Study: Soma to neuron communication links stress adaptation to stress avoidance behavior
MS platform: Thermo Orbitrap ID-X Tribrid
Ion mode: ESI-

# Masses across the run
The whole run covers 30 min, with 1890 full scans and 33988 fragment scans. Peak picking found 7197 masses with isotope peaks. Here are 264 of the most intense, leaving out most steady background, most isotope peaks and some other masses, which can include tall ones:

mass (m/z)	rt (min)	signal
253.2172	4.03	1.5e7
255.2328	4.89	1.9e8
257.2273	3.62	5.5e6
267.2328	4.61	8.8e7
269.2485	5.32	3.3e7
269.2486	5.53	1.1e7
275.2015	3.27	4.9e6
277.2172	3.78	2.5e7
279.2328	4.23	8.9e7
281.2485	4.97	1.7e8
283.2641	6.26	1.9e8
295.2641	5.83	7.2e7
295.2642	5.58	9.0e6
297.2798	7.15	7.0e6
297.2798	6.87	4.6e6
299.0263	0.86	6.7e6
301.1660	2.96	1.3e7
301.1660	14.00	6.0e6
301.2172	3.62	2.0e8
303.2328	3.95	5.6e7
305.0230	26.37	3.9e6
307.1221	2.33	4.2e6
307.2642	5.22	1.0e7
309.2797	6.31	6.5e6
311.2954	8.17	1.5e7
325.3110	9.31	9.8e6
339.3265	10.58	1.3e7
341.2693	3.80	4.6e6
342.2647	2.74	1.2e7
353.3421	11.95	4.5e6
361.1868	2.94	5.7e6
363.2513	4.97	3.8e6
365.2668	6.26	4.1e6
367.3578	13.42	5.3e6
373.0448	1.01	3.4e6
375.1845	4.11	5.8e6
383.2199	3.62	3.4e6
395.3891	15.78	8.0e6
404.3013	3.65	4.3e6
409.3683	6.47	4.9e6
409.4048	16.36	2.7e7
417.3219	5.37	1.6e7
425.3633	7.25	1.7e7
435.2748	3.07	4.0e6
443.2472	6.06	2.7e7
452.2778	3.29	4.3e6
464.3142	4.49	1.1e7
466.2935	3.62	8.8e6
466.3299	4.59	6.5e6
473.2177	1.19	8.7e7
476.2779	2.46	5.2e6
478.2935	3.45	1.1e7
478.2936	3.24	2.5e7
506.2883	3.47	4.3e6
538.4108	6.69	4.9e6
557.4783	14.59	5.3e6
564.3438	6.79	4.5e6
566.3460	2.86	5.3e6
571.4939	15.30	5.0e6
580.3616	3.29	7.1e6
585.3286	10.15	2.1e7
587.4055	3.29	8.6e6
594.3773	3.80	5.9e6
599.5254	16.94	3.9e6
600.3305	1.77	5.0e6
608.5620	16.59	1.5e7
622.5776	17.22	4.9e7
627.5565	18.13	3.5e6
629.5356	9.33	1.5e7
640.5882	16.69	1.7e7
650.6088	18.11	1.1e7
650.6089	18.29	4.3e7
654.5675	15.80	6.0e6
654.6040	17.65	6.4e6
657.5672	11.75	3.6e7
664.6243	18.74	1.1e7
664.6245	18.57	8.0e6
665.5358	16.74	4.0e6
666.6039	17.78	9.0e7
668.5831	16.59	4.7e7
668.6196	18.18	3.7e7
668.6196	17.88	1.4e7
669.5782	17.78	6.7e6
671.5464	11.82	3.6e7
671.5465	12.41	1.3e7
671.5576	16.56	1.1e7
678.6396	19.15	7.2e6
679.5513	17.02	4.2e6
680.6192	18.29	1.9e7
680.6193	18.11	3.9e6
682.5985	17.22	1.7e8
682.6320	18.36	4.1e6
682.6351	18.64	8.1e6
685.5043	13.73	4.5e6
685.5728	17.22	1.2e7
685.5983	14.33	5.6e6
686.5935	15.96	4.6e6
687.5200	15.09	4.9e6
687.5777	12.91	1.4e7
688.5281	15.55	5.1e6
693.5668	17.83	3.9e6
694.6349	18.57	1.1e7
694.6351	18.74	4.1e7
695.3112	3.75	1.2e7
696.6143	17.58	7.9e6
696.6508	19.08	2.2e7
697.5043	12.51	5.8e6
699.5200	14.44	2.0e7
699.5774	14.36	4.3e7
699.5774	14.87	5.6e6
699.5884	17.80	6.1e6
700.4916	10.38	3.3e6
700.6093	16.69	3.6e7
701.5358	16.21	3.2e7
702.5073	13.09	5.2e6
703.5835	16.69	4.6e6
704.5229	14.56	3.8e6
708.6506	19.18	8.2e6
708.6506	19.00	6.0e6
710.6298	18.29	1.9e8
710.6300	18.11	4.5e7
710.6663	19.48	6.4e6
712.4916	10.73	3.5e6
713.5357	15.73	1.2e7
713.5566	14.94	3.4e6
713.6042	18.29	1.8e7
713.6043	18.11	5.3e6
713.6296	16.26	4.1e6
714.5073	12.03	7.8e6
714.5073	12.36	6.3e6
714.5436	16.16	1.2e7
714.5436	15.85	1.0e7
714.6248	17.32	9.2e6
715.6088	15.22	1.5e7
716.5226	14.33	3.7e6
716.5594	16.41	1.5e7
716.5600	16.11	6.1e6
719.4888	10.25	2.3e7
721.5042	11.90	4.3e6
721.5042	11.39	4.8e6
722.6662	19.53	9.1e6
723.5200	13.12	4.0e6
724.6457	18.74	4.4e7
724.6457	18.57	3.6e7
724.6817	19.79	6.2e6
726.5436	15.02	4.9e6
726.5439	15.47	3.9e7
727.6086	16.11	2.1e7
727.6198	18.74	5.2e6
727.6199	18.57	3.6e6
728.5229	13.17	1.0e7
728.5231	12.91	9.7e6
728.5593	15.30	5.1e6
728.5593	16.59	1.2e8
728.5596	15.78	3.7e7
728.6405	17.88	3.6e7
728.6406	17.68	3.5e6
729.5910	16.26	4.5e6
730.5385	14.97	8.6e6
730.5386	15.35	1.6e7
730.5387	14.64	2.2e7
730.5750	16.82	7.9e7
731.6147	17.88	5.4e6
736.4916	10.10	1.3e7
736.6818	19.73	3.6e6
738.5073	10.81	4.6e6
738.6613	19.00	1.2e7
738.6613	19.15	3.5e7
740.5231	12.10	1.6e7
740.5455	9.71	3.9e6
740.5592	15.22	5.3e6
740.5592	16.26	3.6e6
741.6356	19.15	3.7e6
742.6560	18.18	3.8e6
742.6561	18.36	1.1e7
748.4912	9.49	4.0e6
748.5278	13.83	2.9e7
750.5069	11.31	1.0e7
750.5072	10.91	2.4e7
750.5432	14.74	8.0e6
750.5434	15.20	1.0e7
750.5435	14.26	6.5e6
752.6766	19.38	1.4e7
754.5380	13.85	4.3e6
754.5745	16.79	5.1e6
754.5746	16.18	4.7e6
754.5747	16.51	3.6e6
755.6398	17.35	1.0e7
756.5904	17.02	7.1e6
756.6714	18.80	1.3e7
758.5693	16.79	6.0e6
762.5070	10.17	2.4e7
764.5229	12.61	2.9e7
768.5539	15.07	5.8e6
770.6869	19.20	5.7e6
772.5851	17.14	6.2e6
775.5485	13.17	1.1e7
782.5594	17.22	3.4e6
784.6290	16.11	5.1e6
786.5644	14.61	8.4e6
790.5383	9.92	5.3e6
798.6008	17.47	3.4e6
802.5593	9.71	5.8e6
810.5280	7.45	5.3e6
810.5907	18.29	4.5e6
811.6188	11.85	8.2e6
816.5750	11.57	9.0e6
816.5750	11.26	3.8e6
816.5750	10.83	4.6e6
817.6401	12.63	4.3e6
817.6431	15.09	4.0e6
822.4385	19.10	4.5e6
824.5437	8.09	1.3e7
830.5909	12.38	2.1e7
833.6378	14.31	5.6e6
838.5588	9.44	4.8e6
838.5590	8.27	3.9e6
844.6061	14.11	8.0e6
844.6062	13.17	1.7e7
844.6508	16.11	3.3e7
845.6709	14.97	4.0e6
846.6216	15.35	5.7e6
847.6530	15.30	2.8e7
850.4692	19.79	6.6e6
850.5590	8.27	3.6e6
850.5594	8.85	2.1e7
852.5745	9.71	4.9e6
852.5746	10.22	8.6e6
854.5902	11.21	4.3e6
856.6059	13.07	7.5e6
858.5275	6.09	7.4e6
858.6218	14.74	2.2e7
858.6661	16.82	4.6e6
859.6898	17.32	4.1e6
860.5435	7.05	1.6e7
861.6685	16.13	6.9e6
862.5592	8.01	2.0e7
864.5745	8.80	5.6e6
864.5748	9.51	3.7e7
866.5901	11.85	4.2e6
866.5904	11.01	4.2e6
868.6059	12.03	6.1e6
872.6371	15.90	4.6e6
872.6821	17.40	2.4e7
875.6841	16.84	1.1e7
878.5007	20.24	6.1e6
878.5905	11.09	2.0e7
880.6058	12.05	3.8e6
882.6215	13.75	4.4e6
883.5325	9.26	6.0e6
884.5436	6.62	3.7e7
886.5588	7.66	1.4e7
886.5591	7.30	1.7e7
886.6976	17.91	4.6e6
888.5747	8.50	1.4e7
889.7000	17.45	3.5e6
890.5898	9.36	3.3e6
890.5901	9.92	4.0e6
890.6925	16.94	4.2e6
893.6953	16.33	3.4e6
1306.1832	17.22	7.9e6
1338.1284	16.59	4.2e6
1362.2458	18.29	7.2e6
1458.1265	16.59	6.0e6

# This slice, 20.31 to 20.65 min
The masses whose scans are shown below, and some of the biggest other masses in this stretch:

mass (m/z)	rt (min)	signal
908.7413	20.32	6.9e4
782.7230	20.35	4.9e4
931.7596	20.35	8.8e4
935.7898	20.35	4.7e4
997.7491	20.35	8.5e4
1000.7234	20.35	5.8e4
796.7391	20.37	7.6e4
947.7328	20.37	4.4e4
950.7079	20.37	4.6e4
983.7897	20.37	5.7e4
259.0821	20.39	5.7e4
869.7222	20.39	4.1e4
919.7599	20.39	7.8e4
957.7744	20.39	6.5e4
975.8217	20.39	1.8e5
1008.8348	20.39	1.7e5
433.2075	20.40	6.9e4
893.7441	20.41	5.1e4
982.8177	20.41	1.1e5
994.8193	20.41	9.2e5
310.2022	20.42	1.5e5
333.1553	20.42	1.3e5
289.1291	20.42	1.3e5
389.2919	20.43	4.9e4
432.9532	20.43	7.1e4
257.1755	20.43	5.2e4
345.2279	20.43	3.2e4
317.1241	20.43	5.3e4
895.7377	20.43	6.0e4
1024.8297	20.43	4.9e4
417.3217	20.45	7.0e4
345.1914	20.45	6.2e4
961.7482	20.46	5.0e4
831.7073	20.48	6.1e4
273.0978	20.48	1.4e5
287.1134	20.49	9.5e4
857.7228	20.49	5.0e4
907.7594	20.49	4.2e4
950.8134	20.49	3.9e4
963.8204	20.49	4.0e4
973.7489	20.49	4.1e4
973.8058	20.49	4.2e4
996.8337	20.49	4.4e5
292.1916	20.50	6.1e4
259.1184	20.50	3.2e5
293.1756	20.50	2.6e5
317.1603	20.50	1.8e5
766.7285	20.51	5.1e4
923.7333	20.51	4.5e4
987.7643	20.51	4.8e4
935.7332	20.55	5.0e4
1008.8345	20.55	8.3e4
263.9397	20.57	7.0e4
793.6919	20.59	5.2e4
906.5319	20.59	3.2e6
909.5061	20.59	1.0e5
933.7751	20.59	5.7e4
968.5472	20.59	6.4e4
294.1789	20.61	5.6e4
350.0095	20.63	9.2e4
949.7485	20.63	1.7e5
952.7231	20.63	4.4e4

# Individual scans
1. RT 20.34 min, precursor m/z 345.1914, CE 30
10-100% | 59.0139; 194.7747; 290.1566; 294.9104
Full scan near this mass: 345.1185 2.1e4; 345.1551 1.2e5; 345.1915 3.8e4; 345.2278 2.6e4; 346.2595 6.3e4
The ion is C17H29O7-. Confidence 0.93.
Annotated peaks: 59.0139 C2H3O2-

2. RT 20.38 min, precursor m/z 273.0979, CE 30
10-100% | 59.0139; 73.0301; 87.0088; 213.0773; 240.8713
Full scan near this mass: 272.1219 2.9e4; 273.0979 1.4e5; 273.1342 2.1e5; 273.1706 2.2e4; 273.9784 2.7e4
The ion is C12H17O7-. Confidence 0.99.
Annotated peaks: 213.0773 C10H13O5- (C2H4O2 lost) | 87.0088 C3H3O3- (C9H14O4 lost) | 73.0301 C3H5O2- | 59.0139 C2H3O2-

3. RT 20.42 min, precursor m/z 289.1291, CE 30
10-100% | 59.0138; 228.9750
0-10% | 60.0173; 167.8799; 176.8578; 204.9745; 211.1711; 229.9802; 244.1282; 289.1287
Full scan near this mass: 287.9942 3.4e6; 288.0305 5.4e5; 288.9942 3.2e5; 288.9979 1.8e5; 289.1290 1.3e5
The ion is C13H21O7-. Another ion of the same compound would help confirm this. Confidence 0.91.
Annotated peaks: 289.1287 C13H21O7- precursor | 59.0138 C2H3O2-

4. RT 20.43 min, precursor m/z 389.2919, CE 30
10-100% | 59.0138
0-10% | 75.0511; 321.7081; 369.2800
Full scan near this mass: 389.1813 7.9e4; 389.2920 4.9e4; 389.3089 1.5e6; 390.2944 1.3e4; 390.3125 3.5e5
The ion is C21H41O6-. This scan alone may not settle the call. Confidence 0.94. The spectrum may be mixed.
Annotated peaks: 59.0138 C2H3O2-

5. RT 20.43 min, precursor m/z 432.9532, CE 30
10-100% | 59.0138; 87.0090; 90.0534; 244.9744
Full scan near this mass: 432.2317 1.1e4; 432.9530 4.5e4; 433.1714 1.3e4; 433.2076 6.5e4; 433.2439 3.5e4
Reads as inorganic or metal-containing ion. This scan alone may not settle the call. Confidence 0.78. The spectrum may be mixed.

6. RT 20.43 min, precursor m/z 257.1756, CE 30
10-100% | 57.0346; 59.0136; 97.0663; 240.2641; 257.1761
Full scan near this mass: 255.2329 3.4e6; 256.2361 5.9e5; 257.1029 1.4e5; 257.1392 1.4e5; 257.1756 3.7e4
Likely formula C14H26O4 ([M-H]-, ion C14H25O4-). Confidence 0.84. The spectrum may be mixed.
Annotated peaks: 257.1761 C14H25O4- precursor | 97.0663 C6H9O- (C8H16O3 lost) | 59.0136 C2H3O2- (C12H22O2 lost) | 57.0346 C3H5O-

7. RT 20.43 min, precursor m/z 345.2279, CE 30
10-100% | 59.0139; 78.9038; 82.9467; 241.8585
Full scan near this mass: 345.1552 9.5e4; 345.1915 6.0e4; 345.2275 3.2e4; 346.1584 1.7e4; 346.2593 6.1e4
The ion is C18H33O6-. Confidence 0.95.
Annotated peaks: 59.0139 C2H3O2-

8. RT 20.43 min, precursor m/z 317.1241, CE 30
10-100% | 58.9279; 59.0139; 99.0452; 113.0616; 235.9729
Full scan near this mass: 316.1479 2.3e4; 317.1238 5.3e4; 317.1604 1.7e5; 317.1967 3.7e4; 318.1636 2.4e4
Best ion formula, uncertain: C14H21O8-. Confidence 0.53. The spectrum may be mixed.
Annotated peaks: 113.0616 C6H9O2- | 99.0452 C5H7O2- | 59.0139 C2H3O2-

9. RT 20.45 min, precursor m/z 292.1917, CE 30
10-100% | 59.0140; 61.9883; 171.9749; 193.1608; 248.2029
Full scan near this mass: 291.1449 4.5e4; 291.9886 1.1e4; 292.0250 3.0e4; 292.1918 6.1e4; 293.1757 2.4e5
The ion is C17H26NO3-. This scan alone may not settle the call. Confidence 0.94.
Annotated peaks: 248.2029 C16H26NO- (CO2 lost) | 59.0140 C2H3O2-

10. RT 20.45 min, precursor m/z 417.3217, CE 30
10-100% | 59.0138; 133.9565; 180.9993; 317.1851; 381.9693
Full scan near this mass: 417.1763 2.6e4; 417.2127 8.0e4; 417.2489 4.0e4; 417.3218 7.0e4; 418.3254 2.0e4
The ion is C23H45O6-. Confidence 0.91.
Annotated peaks: 59.0138 C2H3O2-

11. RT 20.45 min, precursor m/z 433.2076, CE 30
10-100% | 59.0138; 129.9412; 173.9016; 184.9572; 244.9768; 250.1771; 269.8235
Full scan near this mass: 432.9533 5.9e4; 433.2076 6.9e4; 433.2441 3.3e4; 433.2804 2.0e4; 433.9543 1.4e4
Best ion formula, uncertain: C20H33O10-. Another ion of the same compound would help confirm this. Some main peaks are unassigned, so the spectrum may be mixed. The spectrum may be mixed.

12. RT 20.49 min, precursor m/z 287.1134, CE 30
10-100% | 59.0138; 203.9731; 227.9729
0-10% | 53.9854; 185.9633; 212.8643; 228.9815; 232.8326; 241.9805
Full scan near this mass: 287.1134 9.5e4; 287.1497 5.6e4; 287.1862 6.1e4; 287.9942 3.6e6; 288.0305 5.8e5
The ion is C13H19O7-. May be an in-source fragment. Confidence 0.93.
Annotated peaks: 59.0138 C2H3O2-

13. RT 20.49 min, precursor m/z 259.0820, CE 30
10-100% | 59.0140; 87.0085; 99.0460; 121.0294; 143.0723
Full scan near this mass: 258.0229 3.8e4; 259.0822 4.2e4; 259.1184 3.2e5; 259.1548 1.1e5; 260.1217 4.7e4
The ion is C11H15O7-. Confidence 0.99.
Annotated peaks: 121.0294 C7H5O2- (C4H10O5 lost) | 99.0460 C5H7O2- (C6H8O5 lost) | 87.0085 C3H3O3- (C8H12O4 lost) | 59.0140 C2H3O2-

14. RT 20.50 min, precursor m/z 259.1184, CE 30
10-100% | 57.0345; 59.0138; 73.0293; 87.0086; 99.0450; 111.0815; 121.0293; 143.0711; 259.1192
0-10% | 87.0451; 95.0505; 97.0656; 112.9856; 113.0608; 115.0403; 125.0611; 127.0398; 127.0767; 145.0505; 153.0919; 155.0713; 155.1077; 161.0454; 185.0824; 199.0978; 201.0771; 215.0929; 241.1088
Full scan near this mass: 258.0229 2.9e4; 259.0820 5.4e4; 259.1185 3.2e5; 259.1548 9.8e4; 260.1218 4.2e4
The ion is C12H19O6-. Confidence 0.99.
Annotated peaks: 259.1192 C12H19O6- precursor | 241.1088 C12H17O5- (H2O lost) | 215.0929 C10H15O5- (C2H4O lost) | 201.0771 C9H13O5- (C3H6O lost) | 199.0978 C10H15O4- (C2H4O2 lost) | 185.0824 C9H13O4- (C3H6O2 lost) | 161.0454 C6H9O5- (C6H10O lost) | 155.1077 C9H15O2- (C3H4O4 lost) | 155.0713 C8H11O3- (C4H8O3 lost) | 153.0919 C9H13O2- (C3H6O4 lost) | 145.0505 C6H9O4- (C6H10O2 lost) | 143.0711 C7H11O3- (C5H8O3 lost) | 127.0767 C7H11O2- (C5H8O4 lost) | 127.0398 C6H7O3- (C6H12O3 lost) | 125.0611 C7H9O2- (C5H10O4 lost) | 121.0293 C7H5O2- | 115.0403 C5H7O3- (C7H12O3 lost) | 113.0608 C6H9O2- (C6H10O4 lost) | 111.0815 C7H11O- (C5H8O5 lost) | 99.0450 C5H7O2- (C7H12O4 lost) | 97.0656 C6H9O- (C6H10O5 lost) | 95.0505 C6H7O- (C6H12O5 lost) | 87.0451 C4H7O2- (C8H12O4 lost) | 87.0086 C3H3O3- (C9H16O3 lost) | 73.0293 C3H5O2- (C9H14O4 lost) | 59.0138 C2H3O2- | 57.0345 C3H5O-

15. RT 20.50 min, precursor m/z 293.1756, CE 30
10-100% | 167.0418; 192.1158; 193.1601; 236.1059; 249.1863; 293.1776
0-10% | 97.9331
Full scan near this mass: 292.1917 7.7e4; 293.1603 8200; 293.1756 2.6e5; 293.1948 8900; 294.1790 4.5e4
The ion is C17H25O4-. Confidence 0.99.
Annotated peaks: 293.1776 C17H25O4- precursor | 249.1863 C16H25O2- (CO2 lost) | 236.1059 C13H16O4-• | 193.1601 C13H21O- (C4H4O3 lost) | 192.1158 C12H16O2-•

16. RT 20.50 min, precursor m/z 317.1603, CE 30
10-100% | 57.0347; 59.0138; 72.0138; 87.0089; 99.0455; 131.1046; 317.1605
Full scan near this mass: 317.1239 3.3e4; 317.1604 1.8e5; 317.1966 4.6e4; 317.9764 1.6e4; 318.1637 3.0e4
The ion is C15H25O7-. Confidence 0.92.
Annotated peaks: 317.1605 C15H25O7- precursor | 99.0455 C5H7O2- | 87.0089 C3H3O3- | 59.0138 C2H3O2- | 57.0347 C3H5O-

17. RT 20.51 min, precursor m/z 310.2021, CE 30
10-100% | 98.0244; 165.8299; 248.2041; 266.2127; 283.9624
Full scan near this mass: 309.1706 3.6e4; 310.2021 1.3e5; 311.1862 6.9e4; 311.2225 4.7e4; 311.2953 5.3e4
The ion is C17H28NO4-. Confidence 0.93.
Annotated peaks: 266.2127 C16H28NO2- (CO2 lost) | 98.0244 C4H4NO2-

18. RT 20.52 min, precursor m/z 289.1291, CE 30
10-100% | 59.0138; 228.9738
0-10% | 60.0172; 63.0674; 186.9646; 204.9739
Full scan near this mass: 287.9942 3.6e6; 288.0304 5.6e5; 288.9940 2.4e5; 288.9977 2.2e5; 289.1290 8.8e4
The ion is C13H21O7-. Another ion of the same compound would help confirm this. Confidence 0.94.
Annotated peaks: 59.0138 C2H3O2-

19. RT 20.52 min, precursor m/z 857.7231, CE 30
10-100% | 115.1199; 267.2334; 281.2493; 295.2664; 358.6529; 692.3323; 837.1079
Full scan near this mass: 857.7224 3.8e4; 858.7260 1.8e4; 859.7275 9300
Best ion formula, uncertain: C54H97O7-.

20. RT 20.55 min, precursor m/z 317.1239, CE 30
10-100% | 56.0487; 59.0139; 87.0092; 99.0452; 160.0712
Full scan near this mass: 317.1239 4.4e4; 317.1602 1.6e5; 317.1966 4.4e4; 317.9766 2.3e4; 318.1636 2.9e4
The ion is C14H21O8-. Confidence 0.92.
Annotated peaks: 99.0452 C5H7O2- | 87.0092 C3H3O3- | 59.0139 C2H3O2-

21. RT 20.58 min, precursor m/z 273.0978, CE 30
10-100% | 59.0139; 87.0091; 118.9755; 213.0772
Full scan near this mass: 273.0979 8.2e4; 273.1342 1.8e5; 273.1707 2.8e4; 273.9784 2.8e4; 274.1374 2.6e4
The ion is C12H17O7-. Confidence 0.99.
Annotated peaks: 213.0772 C10H13O5- (C2H4O2 lost) | 87.0091 C3H3O3- (C9H14O4 lost) | 59.0139 C2H3O2-

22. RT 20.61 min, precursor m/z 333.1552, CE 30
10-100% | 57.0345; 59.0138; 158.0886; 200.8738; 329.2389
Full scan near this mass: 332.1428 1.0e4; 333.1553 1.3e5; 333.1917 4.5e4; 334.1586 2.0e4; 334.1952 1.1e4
The ion is C15H25O8-. Confidence 0.92.
Annotated peaks: 59.0138 C2H3O2- | 57.0345 C3H5O-

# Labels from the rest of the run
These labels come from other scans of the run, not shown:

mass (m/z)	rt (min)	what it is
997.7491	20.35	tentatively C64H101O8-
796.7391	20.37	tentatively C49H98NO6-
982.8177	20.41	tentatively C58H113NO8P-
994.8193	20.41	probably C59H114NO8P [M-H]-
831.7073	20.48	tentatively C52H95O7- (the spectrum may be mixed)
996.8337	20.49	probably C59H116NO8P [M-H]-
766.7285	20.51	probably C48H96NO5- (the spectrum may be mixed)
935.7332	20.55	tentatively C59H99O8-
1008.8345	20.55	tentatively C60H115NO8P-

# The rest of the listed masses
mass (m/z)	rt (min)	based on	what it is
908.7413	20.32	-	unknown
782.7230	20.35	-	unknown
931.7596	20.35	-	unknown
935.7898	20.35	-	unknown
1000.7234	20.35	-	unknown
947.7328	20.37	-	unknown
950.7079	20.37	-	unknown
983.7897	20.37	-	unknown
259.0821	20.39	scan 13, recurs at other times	C11H15O7- (perhaps background, or a peak's tail)
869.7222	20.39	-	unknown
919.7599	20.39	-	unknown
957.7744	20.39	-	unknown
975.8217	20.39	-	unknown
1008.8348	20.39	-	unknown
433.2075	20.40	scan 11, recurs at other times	tentatively C20H33O10- (the spectrum may be mixed) (perhaps background, or a peak's tail)
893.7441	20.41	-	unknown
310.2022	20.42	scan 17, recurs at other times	C17H28NO4- (perhaps background, or a peak's tail)
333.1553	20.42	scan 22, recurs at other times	C15H25O8- (perhaps background, or a peak's tail)
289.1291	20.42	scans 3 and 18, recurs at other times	probably C13H21O7- (perhaps background, or a peak's tail)
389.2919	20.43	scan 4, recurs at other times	probably C21H41O6- (the spectrum may be mixed) (perhaps background, or a peak's tail)
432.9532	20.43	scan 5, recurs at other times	probably an inorganic or metal-containing ion (perhaps background, or a peak's tail)
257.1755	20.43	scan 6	probably C14H26O4 [M-H]- (the spectrum may be mixed)
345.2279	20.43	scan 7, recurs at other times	C18H33O6- (perhaps background, or a peak's tail)
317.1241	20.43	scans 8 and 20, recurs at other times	tentatively C14H21O8- (the spectrum may be mixed) (perhaps background, or a peak's tail)
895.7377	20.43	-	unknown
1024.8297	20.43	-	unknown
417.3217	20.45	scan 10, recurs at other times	C23H45O6- (perhaps background, or a peak's tail)
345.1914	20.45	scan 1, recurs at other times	C17H29O7- (perhaps background, or a peak's tail)
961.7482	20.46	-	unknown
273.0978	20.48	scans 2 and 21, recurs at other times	C12H17O7- (perhaps background, or a peak's tail)
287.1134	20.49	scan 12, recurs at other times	probably C13H19O7- (perhaps background, or a peak's tail)
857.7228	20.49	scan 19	tentatively C54H97O7-
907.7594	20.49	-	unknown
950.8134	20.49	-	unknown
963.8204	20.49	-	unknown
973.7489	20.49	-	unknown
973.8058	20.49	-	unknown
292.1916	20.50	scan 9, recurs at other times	probably C17H26NO3- (perhaps background, or a peak's tail)
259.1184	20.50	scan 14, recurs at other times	C12H19O6- (perhaps background, or a peak's tail)
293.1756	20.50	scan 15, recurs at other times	C17H25O4- (perhaps background, or a peak's tail)
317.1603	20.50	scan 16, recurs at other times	C15H25O7- (perhaps background, or a peak's tail)
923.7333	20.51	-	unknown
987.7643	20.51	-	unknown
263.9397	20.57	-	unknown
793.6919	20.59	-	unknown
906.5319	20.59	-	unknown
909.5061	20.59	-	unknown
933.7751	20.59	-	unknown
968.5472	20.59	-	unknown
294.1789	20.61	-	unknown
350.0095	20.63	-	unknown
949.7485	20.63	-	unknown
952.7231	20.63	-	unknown